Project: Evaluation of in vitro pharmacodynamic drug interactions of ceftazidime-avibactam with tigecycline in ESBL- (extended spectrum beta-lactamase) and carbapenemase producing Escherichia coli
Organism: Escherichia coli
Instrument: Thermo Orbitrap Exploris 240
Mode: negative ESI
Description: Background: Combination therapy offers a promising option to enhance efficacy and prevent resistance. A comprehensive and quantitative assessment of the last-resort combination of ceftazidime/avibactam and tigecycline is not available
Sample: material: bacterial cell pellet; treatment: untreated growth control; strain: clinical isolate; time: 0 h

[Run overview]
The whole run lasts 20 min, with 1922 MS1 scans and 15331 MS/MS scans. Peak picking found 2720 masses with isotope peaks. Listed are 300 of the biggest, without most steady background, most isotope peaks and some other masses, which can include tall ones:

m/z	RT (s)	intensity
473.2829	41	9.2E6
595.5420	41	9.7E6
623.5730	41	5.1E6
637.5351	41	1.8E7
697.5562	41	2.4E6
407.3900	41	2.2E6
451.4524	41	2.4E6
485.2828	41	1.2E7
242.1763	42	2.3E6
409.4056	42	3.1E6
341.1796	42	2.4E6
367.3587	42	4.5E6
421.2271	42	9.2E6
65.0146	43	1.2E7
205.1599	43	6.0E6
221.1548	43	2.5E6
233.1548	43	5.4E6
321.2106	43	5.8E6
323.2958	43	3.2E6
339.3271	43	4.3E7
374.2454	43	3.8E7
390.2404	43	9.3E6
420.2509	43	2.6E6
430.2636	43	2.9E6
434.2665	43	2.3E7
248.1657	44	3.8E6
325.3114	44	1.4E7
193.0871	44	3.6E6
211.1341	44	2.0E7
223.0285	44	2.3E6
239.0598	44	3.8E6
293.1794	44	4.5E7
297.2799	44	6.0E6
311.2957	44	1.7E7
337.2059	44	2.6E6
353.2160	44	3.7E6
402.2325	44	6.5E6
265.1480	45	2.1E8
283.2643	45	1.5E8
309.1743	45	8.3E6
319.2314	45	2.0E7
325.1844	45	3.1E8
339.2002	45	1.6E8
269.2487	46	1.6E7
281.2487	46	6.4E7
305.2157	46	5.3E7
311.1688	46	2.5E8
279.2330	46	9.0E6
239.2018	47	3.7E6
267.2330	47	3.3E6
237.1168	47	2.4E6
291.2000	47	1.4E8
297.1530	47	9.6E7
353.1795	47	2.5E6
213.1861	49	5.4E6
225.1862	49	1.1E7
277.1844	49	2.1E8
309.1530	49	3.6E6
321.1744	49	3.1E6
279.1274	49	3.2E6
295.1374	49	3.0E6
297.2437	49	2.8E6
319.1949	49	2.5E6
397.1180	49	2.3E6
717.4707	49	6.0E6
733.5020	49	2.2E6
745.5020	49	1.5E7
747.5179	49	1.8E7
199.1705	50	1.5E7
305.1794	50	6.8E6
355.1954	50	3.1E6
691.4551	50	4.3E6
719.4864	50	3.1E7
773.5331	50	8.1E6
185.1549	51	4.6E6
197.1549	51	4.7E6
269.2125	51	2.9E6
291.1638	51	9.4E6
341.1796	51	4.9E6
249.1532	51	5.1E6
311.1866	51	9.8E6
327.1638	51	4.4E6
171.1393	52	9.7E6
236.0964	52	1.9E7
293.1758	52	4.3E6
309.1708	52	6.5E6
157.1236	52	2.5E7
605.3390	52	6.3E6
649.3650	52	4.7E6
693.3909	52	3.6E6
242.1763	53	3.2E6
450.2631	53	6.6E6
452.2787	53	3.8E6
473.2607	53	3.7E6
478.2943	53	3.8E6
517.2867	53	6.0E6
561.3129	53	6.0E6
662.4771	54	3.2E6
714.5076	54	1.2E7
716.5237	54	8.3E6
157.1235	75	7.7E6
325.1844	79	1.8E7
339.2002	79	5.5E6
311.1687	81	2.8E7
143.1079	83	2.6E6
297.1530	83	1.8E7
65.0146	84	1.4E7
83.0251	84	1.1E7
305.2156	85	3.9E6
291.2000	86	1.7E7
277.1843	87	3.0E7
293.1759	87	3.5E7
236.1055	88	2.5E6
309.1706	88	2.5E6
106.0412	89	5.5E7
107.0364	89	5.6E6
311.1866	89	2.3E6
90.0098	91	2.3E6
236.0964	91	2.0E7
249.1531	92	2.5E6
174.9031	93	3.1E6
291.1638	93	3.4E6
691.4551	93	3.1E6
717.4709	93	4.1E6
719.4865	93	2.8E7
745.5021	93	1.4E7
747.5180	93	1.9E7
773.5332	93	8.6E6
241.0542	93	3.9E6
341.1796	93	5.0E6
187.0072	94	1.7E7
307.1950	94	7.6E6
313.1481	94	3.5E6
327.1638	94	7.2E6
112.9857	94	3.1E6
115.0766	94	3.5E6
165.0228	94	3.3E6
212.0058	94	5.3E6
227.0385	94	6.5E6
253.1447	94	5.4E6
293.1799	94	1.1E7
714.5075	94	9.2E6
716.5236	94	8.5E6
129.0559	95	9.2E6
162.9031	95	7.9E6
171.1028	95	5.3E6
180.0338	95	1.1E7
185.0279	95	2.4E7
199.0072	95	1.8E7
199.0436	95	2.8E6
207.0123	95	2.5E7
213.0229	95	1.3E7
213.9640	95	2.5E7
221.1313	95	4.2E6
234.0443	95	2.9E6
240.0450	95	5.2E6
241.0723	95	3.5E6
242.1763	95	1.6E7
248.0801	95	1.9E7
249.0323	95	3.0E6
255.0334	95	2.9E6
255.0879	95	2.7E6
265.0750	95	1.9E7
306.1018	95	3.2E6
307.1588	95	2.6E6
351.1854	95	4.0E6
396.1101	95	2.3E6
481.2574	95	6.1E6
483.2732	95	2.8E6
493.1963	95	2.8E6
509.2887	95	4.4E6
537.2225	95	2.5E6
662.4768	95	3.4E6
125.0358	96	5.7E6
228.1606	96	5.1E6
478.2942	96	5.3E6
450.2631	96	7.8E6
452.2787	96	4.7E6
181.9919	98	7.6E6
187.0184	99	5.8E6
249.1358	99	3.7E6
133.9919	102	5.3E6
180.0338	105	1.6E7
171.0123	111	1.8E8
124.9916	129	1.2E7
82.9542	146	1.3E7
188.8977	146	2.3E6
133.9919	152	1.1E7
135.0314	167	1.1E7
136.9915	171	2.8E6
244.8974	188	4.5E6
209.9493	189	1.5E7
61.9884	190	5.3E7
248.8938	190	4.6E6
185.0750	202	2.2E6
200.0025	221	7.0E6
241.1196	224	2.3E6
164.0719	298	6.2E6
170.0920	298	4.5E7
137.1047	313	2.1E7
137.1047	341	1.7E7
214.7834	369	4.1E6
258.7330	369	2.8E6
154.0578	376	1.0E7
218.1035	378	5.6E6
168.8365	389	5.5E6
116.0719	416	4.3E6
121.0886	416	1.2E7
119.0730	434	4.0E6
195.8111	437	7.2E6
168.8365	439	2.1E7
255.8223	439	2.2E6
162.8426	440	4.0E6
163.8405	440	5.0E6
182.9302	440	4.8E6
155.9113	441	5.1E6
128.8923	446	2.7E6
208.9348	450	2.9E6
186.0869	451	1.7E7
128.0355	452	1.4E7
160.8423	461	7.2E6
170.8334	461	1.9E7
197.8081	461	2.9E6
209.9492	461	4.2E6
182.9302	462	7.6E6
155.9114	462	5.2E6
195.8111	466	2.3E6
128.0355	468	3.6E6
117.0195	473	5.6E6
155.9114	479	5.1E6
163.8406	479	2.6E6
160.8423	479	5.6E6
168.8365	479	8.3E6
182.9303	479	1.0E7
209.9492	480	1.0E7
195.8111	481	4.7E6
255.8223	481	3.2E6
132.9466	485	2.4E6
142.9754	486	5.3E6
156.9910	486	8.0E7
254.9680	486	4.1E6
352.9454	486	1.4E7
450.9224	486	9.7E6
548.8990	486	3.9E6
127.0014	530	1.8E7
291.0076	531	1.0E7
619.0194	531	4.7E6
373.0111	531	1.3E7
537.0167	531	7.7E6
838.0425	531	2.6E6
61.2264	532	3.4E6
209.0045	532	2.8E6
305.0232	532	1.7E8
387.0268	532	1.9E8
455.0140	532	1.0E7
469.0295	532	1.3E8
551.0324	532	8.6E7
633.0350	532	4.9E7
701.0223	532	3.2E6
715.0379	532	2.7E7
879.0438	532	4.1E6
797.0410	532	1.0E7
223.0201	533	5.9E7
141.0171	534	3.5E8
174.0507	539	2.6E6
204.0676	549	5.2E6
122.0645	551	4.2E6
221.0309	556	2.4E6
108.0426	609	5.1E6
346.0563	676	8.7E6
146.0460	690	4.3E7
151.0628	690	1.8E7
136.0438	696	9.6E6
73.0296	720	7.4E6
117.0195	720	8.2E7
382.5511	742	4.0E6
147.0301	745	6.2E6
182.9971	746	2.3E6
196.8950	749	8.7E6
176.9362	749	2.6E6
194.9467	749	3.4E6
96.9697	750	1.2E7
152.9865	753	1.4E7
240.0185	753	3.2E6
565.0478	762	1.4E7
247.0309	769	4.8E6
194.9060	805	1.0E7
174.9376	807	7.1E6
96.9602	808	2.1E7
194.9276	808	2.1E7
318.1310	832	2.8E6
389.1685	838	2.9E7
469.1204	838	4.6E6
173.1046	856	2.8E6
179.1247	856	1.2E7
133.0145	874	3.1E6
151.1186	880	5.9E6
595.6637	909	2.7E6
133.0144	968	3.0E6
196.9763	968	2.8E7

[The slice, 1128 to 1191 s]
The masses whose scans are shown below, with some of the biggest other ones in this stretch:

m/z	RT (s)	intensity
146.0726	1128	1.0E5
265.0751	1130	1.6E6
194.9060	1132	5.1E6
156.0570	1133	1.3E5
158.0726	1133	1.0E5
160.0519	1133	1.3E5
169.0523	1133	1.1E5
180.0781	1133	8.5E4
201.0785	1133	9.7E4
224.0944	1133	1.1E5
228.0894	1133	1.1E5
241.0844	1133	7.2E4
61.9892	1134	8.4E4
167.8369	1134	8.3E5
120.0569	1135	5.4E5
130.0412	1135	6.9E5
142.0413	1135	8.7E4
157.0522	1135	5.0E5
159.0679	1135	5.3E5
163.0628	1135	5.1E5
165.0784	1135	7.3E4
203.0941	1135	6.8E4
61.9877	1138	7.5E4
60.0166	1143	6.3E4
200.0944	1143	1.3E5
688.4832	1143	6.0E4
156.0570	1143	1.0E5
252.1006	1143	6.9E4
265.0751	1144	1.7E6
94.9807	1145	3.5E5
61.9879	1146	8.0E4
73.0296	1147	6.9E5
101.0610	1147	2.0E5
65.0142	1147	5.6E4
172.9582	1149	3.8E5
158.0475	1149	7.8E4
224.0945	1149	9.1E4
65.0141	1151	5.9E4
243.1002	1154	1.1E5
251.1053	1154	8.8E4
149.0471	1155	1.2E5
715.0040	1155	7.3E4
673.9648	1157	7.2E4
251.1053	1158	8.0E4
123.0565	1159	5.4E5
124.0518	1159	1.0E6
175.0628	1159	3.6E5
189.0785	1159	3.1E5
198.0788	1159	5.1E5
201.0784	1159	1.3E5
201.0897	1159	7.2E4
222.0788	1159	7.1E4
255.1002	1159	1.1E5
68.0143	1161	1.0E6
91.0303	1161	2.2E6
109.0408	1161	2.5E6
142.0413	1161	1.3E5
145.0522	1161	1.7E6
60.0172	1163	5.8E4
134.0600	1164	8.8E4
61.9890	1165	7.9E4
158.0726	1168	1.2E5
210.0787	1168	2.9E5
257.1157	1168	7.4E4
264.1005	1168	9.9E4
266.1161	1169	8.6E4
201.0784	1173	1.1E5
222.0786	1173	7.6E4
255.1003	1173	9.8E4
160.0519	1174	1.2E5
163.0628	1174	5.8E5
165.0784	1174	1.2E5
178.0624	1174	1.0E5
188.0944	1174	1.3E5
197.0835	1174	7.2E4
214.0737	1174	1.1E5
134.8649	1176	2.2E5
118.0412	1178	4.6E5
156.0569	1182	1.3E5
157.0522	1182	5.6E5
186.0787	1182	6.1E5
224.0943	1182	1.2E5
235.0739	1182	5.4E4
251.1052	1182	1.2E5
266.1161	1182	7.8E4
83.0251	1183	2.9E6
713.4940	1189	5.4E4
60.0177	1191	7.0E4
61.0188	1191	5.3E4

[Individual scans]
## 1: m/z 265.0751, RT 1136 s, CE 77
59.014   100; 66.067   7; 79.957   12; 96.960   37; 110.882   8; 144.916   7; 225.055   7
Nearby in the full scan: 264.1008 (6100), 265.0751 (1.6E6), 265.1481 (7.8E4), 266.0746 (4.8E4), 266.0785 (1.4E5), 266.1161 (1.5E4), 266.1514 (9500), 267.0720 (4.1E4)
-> The ion is C10H17O6S-. This scan alone may not settle the call.
Annotated peaks:
  96.960 HO4S-
  59.014 C2H3O2-

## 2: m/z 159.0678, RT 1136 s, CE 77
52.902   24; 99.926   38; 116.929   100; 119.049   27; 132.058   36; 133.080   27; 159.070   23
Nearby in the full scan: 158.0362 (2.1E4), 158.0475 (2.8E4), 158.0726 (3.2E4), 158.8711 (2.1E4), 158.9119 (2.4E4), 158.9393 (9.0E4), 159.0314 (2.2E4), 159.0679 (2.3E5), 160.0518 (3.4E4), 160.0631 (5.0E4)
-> The ion is C8H7N4-. This scan alone may not settle the call. Some main peaks are unassigned, so the spectrum may be mixed.

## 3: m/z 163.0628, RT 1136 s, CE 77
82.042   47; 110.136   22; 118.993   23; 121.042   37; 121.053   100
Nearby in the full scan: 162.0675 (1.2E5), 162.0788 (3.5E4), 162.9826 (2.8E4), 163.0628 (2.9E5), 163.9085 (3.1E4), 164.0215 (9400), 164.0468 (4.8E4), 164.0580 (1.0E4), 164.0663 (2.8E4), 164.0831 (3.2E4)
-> Ion C7H7N4O-, likely [M-H]- of C7H8N4O; structure open.
Annotated peaks:
  121.053 C5H5N4- (C2H2O lost)
  82.042 C3H4N3- (C4H3NO lost)
Ranked candidates for C7H8N4O [M-H]-:
  2-amino-5-methyl-6H-pyrazolo[1,5-a]pyrimidin-7-one, CC1=Nc2cc(N)nn2C(=O)C1: 26%
  5,6-dimethyl-1,2-dihydropyrazolo[3,4-b]pyrazin-3-one, Cc1nc2[nH][nH]c(=O)c2nc1C: 9%
  something else: 65%

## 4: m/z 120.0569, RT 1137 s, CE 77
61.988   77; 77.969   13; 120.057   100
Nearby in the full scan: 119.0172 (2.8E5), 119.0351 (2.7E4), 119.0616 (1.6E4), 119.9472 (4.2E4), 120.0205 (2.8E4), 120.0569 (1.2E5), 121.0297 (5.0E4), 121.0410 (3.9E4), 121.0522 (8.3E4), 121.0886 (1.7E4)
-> The ion is C6H6N3-. This scan alone may not settle the call.

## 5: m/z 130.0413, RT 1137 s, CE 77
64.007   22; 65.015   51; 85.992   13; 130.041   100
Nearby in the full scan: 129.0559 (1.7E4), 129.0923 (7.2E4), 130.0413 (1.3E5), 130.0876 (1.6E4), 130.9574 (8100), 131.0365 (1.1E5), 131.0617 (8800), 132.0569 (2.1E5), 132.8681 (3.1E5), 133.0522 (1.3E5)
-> Ion C7H4N3-, likely [M-H]- of C7H5N3; structure open.
Annotated peaks:
  130.041 C7H4N3- (precursor)
  65.015 C3HN2- (C4H3N lost)
  64.007 C3N2-•

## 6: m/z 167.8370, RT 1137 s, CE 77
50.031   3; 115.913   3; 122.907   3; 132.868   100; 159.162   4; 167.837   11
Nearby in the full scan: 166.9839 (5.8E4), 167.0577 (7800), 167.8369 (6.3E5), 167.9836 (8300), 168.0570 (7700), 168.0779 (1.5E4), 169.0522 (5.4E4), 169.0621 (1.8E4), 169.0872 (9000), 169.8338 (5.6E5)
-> Reads as inorganic or metal-containing ion.

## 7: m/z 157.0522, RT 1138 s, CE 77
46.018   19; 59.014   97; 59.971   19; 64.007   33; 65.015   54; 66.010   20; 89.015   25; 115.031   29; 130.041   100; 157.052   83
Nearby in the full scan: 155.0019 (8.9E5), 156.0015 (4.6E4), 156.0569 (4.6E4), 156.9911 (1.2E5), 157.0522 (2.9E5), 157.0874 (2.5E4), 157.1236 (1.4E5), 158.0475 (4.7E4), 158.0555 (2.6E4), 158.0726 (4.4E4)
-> Ion C8H5N4-, likely [M-H]- of C8H6N4; structure open. The spectrum may be mixed.
Annotated peaks:
  157.052 C8H5N4- (precursor)
  130.041 C7H4N3- (HCN lost)
  65.015 C3HN2- (C5H4N2 lost)
  64.007 C3N2-•
Ranked candidates for C8H6N4 [M-H]-:
  [3-(cyanoamino)phenyl]cyanamide, N#CNc1cccc(NC#N)c1: 6%
  [2-(cyanoamino)phenyl]cyanamide, N#CNc1ccccc1NC#N: 6%
  quinoxaline-2,3-diimine, N=C1N=c2ccccc2=NC1=N: 5%
  [4-(cyanoamino)phenyl]cyanamide, N#CNc1ccc(NC#N)cc1: 4%
  something else: 79%

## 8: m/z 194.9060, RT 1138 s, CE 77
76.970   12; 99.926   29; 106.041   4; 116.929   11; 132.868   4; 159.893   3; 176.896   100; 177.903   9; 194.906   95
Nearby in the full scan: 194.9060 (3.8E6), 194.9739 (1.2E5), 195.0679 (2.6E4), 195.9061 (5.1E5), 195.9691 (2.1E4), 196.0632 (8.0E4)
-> Reads as inorganic or metal-containing ion.

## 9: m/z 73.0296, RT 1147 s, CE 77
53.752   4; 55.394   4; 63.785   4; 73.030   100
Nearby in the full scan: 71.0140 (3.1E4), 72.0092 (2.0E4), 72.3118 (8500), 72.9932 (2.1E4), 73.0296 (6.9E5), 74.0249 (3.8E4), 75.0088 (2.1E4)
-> Best ion formula, uncertain: C3H5O2-. This scan alone may not settle the call.

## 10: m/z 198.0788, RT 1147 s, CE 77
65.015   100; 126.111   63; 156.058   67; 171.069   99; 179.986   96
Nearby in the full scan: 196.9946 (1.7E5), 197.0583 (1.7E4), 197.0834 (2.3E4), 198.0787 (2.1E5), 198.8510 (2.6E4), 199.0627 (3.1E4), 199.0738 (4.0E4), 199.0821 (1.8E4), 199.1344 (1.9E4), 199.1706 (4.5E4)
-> Ion C10H8N5-, likely [M-H]- of C10H9N5; structure open. This scan alone may not settle the call.
Annotated peaks:
  171.069 C9H7N4- (HCN lost)
  156.058 C9H6N3- (CH2N2 lost)
  65.015 C3HN2-

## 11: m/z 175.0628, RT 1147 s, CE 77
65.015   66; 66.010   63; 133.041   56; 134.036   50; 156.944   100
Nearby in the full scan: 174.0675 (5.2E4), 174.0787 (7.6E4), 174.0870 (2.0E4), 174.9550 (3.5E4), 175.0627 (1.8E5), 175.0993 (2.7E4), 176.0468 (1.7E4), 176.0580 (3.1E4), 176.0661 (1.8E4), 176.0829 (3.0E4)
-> Ion C8H7N4O-, likely [M-H]- of C8H8N4O; structure open. This scan alone may not settle the call.
Annotated peaks:
  134.036 C6H4N3O- (C2H3N lost)
  133.041 C7H5N2O- (CH2N2 lost)
  65.015 C3HN2-
Ranked candidates for C8H8N4O [M-H]-:
  O=c1c2c(nc3nc[nH]n13)CCC2: 10%
  something else: 90%

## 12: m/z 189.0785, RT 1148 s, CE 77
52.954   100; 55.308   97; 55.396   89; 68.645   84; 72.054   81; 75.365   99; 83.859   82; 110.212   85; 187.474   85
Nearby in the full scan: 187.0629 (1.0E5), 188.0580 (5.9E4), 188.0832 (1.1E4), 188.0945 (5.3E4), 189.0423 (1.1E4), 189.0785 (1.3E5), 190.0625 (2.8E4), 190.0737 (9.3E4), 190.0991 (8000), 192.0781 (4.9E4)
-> The ion is C9H9N4O-. This ion alone may not settle the call. Some main peaks are unassigned, so the spectrum may be mixed.

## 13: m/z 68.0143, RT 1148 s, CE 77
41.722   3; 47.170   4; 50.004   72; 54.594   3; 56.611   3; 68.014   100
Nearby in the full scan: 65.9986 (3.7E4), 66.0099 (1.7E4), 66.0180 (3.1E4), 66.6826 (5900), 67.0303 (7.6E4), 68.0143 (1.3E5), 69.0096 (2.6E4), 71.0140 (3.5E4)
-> Ion C3H2NO-, likely [M-H]- of C3H3NO; structure open. This scan alone may not settle the call.
Annotated peaks:
  68.014 C3H2NO- (precursor)
  50.004 C3N- (H2O lost)

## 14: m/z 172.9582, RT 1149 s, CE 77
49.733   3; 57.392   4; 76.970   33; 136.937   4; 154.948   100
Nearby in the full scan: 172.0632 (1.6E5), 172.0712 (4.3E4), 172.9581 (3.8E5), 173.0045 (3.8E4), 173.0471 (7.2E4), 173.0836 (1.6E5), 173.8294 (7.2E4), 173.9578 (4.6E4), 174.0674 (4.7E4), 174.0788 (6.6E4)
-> Best ion formula, uncertain: C2H5O5S2-. This scan alone may not settle the call.
Annotated peaks:
  154.948 C2H3O4S2- (H2O lost)
  136.937 C2HO3S2- (2 H2O lost)
  76.970 CHO2S- (CH4O3S lost)

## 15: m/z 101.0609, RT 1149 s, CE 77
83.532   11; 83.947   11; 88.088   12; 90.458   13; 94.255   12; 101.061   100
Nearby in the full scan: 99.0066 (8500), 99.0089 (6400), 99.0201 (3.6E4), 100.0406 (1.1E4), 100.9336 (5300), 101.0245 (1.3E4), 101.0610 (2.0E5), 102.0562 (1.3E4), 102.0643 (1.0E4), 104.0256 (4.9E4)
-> The ion is C5H9O2-. This scan alone may not settle the call.

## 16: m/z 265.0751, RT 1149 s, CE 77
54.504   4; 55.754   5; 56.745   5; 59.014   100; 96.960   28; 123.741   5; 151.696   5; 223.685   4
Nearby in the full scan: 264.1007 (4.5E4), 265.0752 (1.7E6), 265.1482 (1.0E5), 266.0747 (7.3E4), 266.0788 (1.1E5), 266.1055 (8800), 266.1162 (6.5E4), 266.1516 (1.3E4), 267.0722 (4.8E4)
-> Best ion formula, uncertain: C10H17O6S-. This scan alone may not settle the call.
Annotated peaks:
  96.960 HO4S-
  59.014 C2H3O2-

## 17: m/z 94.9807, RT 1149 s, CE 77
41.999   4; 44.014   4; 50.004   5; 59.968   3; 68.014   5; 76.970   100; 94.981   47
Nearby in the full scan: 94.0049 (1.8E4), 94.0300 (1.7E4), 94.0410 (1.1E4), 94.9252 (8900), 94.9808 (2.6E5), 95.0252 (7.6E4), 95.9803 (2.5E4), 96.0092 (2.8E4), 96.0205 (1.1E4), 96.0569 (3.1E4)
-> The ion is CH3O3S-. This scan alone may not settle the call.
Annotated peaks:
  94.981 CH3O3S- (precursor)
  76.970 CHO2S- (H2O lost)
Ranked candidates for CH4O3S [M-H]-:
  Methanesulfonic acid, CS(=O)(=O)O: 21%
  C=S(=O)(O)O: 4%
  something else: 75%

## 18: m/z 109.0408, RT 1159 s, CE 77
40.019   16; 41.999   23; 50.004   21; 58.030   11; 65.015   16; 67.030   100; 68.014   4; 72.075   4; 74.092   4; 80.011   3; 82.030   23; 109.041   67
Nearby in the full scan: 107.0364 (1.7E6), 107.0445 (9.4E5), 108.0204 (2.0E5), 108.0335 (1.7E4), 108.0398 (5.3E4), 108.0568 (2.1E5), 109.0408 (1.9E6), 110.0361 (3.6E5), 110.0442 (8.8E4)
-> Ion C5H5N2O-, likely [M-H]- of C5H6N2O; structure open.
Annotated peaks:
  109.041 C5H5N2O- (precursor)
  82.030 C4H4NO- (HCN lost)
  67.030 C3H3N2- (C2H2O lost)
  65.015 C3HN2- (C2H4O lost)
  50.004 C3N- (C2H5NO lost)
  41.999 CNO- (C4H5N lost)
  40.019 C2H2N- (C3H3NO lost)
Ranked candidates for C5H6N2O [M-H]-:
  N-[(Z)-2-cyanoethenyl]acetamide, CC(=O)NC=CC#N: 30%
  N-(1-cyanoethenyl)acetamide, C=C(C#N)NC(C)=O: 8%
  something else: 62%

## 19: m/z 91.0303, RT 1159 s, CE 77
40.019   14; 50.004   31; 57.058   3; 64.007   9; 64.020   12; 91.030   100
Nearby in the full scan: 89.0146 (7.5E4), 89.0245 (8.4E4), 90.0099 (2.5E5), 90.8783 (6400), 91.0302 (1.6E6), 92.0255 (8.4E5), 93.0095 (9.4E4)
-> The ion is C5H3N2-.
Annotated peaks:
  91.030 C5H3N2- (precursor)
  64.020 C4H2N- (HCN lost)
  64.007 C3N2-•
  50.004 C3N- (C2H3N lost)

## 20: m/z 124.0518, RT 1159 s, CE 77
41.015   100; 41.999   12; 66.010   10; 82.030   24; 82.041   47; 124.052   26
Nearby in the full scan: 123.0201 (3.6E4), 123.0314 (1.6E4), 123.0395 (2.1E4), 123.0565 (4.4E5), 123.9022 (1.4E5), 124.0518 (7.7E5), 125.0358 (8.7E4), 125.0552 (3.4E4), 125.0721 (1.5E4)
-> The ion is C5H6N3O-.
Annotated peaks:
  124.052 C5H6N3O- (precursor)
  82.041 C3H4N3- (C2H2O lost)
  82.030 C4H4NO- (CH2N2 lost)
  41.999 CNO- (C4H6N2 lost)

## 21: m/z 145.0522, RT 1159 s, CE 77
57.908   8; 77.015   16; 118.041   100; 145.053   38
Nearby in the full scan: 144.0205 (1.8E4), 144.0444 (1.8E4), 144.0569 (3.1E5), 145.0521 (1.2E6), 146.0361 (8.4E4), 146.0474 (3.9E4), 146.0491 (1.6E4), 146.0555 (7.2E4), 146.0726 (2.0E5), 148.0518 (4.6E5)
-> Ion C7H5N4-, likely [M-H]- of C7H6N4; structure open.
Annotated peaks:
  145.053 C7H5N4- (precursor)
  118.041 C6H4N3- (HCN lost)
  77.015 C4HN2- (C3H4N2 lost)

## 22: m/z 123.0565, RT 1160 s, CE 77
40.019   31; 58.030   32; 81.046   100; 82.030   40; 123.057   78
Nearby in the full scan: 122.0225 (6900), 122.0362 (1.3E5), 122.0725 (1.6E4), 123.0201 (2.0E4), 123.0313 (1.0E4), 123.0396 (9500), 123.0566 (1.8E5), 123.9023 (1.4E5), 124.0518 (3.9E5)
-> The ion is C6H7N2O-.
Annotated peaks:
  123.057 C6H7N2O- (precursor)
  82.030 C4H4NO- (C2H3N lost)
  81.046 C4H5N2- (C2H2O lost)
  58.030 C2H4NO- (C4H3N lost)
  40.019 C2H2N- (C4H5NO lost)

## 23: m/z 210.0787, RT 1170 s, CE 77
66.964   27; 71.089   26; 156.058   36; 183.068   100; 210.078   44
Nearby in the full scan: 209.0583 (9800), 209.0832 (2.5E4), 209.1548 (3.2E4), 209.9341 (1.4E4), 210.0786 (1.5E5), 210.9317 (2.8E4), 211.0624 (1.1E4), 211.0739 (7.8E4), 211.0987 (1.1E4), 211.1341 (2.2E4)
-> Ion C11H8N5-, likely [M-H]- of C11H9N5; structure open.
Annotated peaks:
  210.078 C11H8N5- (precursor)
  183.068 C10H7N4- (HCN lost)
  156.058 C9H6N3- (C2H2N2 lost)

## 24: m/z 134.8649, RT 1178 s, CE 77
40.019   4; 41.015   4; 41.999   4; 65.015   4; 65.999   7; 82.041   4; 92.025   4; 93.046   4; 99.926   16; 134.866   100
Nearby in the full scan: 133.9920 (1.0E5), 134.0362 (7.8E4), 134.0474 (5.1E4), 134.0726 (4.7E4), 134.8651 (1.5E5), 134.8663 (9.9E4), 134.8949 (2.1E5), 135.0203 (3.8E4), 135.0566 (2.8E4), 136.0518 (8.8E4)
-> No confident match or formula. The spectrum may be mixed.

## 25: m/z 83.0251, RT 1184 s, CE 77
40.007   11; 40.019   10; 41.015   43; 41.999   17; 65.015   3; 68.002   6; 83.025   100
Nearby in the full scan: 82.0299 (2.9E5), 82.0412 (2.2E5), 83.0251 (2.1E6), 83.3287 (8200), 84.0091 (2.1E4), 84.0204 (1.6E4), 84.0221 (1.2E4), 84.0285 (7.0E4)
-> The ion is C3H3N2O-.
Annotated peaks:
  83.025 C3H3N2O- (precursor)
  68.002 C2N2O-•
  65.015 C3HN2- (H2O lost)
  41.999 CNO- (C2H3N lost)
  40.019 C2H2N- (HNCO lost)

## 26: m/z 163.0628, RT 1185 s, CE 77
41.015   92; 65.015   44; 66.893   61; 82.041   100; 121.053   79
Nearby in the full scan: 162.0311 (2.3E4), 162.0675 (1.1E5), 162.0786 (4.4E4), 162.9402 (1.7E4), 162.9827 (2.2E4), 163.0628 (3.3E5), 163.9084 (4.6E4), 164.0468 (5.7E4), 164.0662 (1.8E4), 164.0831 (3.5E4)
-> Ion C7H7N4O-, likely [M-H]- of C7H8N4O; structure open.
Annotated peaks:
  121.053 C5H5N4- (C2H2O lost)
  82.041 C3H4N3- (C4H3NO lost)
  65.015 C3HN2- (C4H6N2O lost)
Ranked candidates for C7H8N4O [M-H]-:
  2,5-dimethyl-1H-[1,2,4]triazolo[1,5-a]pyrimidin-7-one, Cc1cc(=O)n2[nH]c(C)nc2n1: 8%
  3,7-dimethyl-1H-[1,2,4]triazolo[4,3-a]pyrimidin-5-one, Cc1cc(=O)n2c(C)n[nH]c2n1: 5%
  3-amino-N-prop-2-ynyl-1H-pyrazole-5-carboxamide, C#CCNC(=O)c1cc(N)n[nH]1: 4%
  something else: 83%

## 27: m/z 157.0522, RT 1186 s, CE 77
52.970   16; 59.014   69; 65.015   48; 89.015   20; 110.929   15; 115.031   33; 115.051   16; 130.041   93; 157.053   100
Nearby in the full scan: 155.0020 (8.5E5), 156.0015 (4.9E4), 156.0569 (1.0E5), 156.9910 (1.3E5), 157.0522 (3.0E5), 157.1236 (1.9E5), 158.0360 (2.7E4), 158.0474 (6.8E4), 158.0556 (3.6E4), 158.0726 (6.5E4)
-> Ion C8H5N4-, likely [M-H]- of C8H6N4; structure open.
Annotated peaks:
  157.053 C8H5N4- (precursor)
  130.041 C7H4N3- (HCN lost)
  65.015 C3HN2- (C5H4N2 lost)
Ranked candidates for C8H6N4 [M-H]-:
  [3-(cyanoamino)phenyl]cyanamide, N#CNc1cccc(NC#N)c1: 6%
  [2-(cyanoamino)phenyl]cyanamide, N#CNc1ccccc1NC#N: 6%
  quinoxaline-2,3-diimine, N=C1N=c2ccccc2=NC1=N: 5%
  [4-(cyanoamino)phenyl]cyanamide, N#CNc1ccc(NC#N)cc1: 4%
  something else: 79%

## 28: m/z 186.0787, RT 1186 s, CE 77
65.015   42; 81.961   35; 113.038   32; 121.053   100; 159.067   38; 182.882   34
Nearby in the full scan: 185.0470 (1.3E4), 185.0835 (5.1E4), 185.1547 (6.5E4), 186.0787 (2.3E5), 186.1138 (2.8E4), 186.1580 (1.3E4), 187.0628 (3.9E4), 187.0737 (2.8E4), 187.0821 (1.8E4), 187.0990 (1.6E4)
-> Ion C9H8N5-, likely [M-H]- of C9H9N5; structure open.
Annotated peaks:
  159.067 C8H7N4- (HCN lost)
  121.053 C5H5N4- (C4H3N lost)
  65.015 C3HN2-

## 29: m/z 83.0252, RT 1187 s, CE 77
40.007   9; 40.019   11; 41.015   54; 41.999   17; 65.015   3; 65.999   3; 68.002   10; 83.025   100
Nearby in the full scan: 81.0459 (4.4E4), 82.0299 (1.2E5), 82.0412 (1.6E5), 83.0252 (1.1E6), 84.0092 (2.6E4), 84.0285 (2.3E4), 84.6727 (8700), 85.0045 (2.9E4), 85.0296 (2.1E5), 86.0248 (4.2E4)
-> The ion is C3H3N2O-.
Annotated peaks:
  83.025 C3H3N2O- (precursor)
  68.002 C2N2O-•
  65.999 C3NO- (NH3 lost)
  65.015 C3HN2- (H2O lost)
  41.999 CNO- (C2H3N lost)
  40.019 C2H2N- (HNCO lost)

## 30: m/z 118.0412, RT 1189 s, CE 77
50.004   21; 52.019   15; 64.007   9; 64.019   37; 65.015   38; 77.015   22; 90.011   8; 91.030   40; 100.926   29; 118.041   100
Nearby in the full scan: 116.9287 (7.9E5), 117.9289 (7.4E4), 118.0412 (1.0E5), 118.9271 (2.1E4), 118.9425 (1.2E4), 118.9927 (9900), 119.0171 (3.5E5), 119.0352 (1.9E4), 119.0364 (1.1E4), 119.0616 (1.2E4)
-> The ion is C6H4N3-.
Annotated peaks:
  118.041 C6H4N3- (precursor)
  91.030 C5H3N2- (HCN lost)
  90.011 C4N3- (C2H4 lost)
  77.015 C4HN2- (C2H3N lost)
  65.015 C3HN2- (C3H3N lost)
  64.019 C4H2N- (C2H2N2 lost)
  64.007 C3N2-•
  52.019 C3H2N- (C3H2N2 lost)
  50.004 C3N- (C3H4N2 lost)

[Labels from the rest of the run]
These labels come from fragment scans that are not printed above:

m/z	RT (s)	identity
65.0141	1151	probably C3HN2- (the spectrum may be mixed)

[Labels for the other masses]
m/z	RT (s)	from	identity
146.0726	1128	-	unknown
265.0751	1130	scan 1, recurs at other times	probably C10H17O6S- (perhaps background, or a peak's tail)
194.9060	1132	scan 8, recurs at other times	probably an inorganic or metal-containing ion (perhaps background, or a peak's tail)
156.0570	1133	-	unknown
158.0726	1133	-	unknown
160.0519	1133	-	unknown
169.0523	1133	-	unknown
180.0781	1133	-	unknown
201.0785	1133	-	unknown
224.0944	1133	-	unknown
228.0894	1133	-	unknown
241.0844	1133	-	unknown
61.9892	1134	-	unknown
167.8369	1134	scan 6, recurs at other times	probably an inorganic or metal-containing ion (perhaps background, or a peak's tail)
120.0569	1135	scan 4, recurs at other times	probably C6H6N3- (perhaps background, or a peak's tail)
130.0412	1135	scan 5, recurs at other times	probably C7H5N3 [M-H]- (perhaps background, or a peak's tail)
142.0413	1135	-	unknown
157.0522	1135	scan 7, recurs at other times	probably C8H6N4 [M-H]- (the spectrum may be mixed) (perhaps background, or a peak's tail)
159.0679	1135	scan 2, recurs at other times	probably C8H7N4- (the spectrum may be mixed) (perhaps background, or a peak's tail)
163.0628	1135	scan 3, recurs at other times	probably C7H8N4O [M-H]- (perhaps background, or a peak's tail)
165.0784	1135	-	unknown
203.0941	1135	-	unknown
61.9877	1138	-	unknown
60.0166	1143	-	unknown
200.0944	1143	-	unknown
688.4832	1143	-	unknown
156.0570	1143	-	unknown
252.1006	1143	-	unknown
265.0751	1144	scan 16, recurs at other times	tentatively C10H17O6S- (perhaps background, or a peak's tail)
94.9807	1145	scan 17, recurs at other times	probably CH3O3S- (perhaps background, or a peak's tail)
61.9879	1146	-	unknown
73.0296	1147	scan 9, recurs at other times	tentatively C3H5O2- (perhaps background, or a peak's tail)
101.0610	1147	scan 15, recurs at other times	probably C5H9O2- (perhaps background, or a peak's tail)
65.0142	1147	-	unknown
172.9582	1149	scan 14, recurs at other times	tentatively C2H5O5S2- (perhaps background, or a peak's tail)
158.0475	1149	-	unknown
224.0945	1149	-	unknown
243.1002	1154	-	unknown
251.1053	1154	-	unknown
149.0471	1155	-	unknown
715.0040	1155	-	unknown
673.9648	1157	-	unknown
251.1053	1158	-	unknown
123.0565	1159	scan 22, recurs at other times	C6H7N2O- (perhaps background, or a peak's tail)
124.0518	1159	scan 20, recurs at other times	C5H6N3O- (perhaps background, or a peak's tail)
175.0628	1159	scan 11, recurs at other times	probably C8H8N4O [M-H]- (perhaps background, or a peak's tail)
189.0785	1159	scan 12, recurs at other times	probably C9H9N4O- (the spectrum may be mixed) (perhaps background, or a peak's tail)
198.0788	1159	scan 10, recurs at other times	probably C10H9N5 [M-H]- (perhaps background, or a peak's tail)
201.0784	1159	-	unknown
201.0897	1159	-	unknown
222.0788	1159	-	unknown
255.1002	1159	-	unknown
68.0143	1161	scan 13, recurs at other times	probably C3H3NO [M-H]- (perhaps background, or a peak's tail)
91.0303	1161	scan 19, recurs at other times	C5H3N2- (perhaps background, or a peak's tail)
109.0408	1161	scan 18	probably C5H6N2O [M-H]-
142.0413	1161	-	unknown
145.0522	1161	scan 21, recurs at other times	probably C7H6N4 [M-H]- (perhaps background, or a peak's tail)
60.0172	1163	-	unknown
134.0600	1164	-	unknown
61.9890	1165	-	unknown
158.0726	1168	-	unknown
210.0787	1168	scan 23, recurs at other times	probably C11H9N5 [M-H]- (perhaps background, or a peak's tail)
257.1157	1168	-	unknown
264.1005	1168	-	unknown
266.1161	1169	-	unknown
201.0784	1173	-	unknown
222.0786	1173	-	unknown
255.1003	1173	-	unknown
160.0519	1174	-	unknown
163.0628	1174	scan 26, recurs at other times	probably C7H8N4O [M-H]- (perhaps background, or a peak's tail)
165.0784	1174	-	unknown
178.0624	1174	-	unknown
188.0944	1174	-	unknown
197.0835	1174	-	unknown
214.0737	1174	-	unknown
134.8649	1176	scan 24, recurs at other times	unknown (perhaps background, or a peak's tail)
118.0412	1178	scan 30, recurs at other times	C6H4N3- (perhaps background, or a peak's tail)
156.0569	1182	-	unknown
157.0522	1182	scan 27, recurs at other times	probably C8H6N4 [M-H]- (perhaps background, or a peak's tail)
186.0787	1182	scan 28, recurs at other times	probably C9H9N5 [M-H]- (perhaps background, or a peak's tail)
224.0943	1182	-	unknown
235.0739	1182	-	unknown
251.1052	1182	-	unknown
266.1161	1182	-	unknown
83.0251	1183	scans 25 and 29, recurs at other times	C3H3N2O- (perhaps background, or a peak's tail)
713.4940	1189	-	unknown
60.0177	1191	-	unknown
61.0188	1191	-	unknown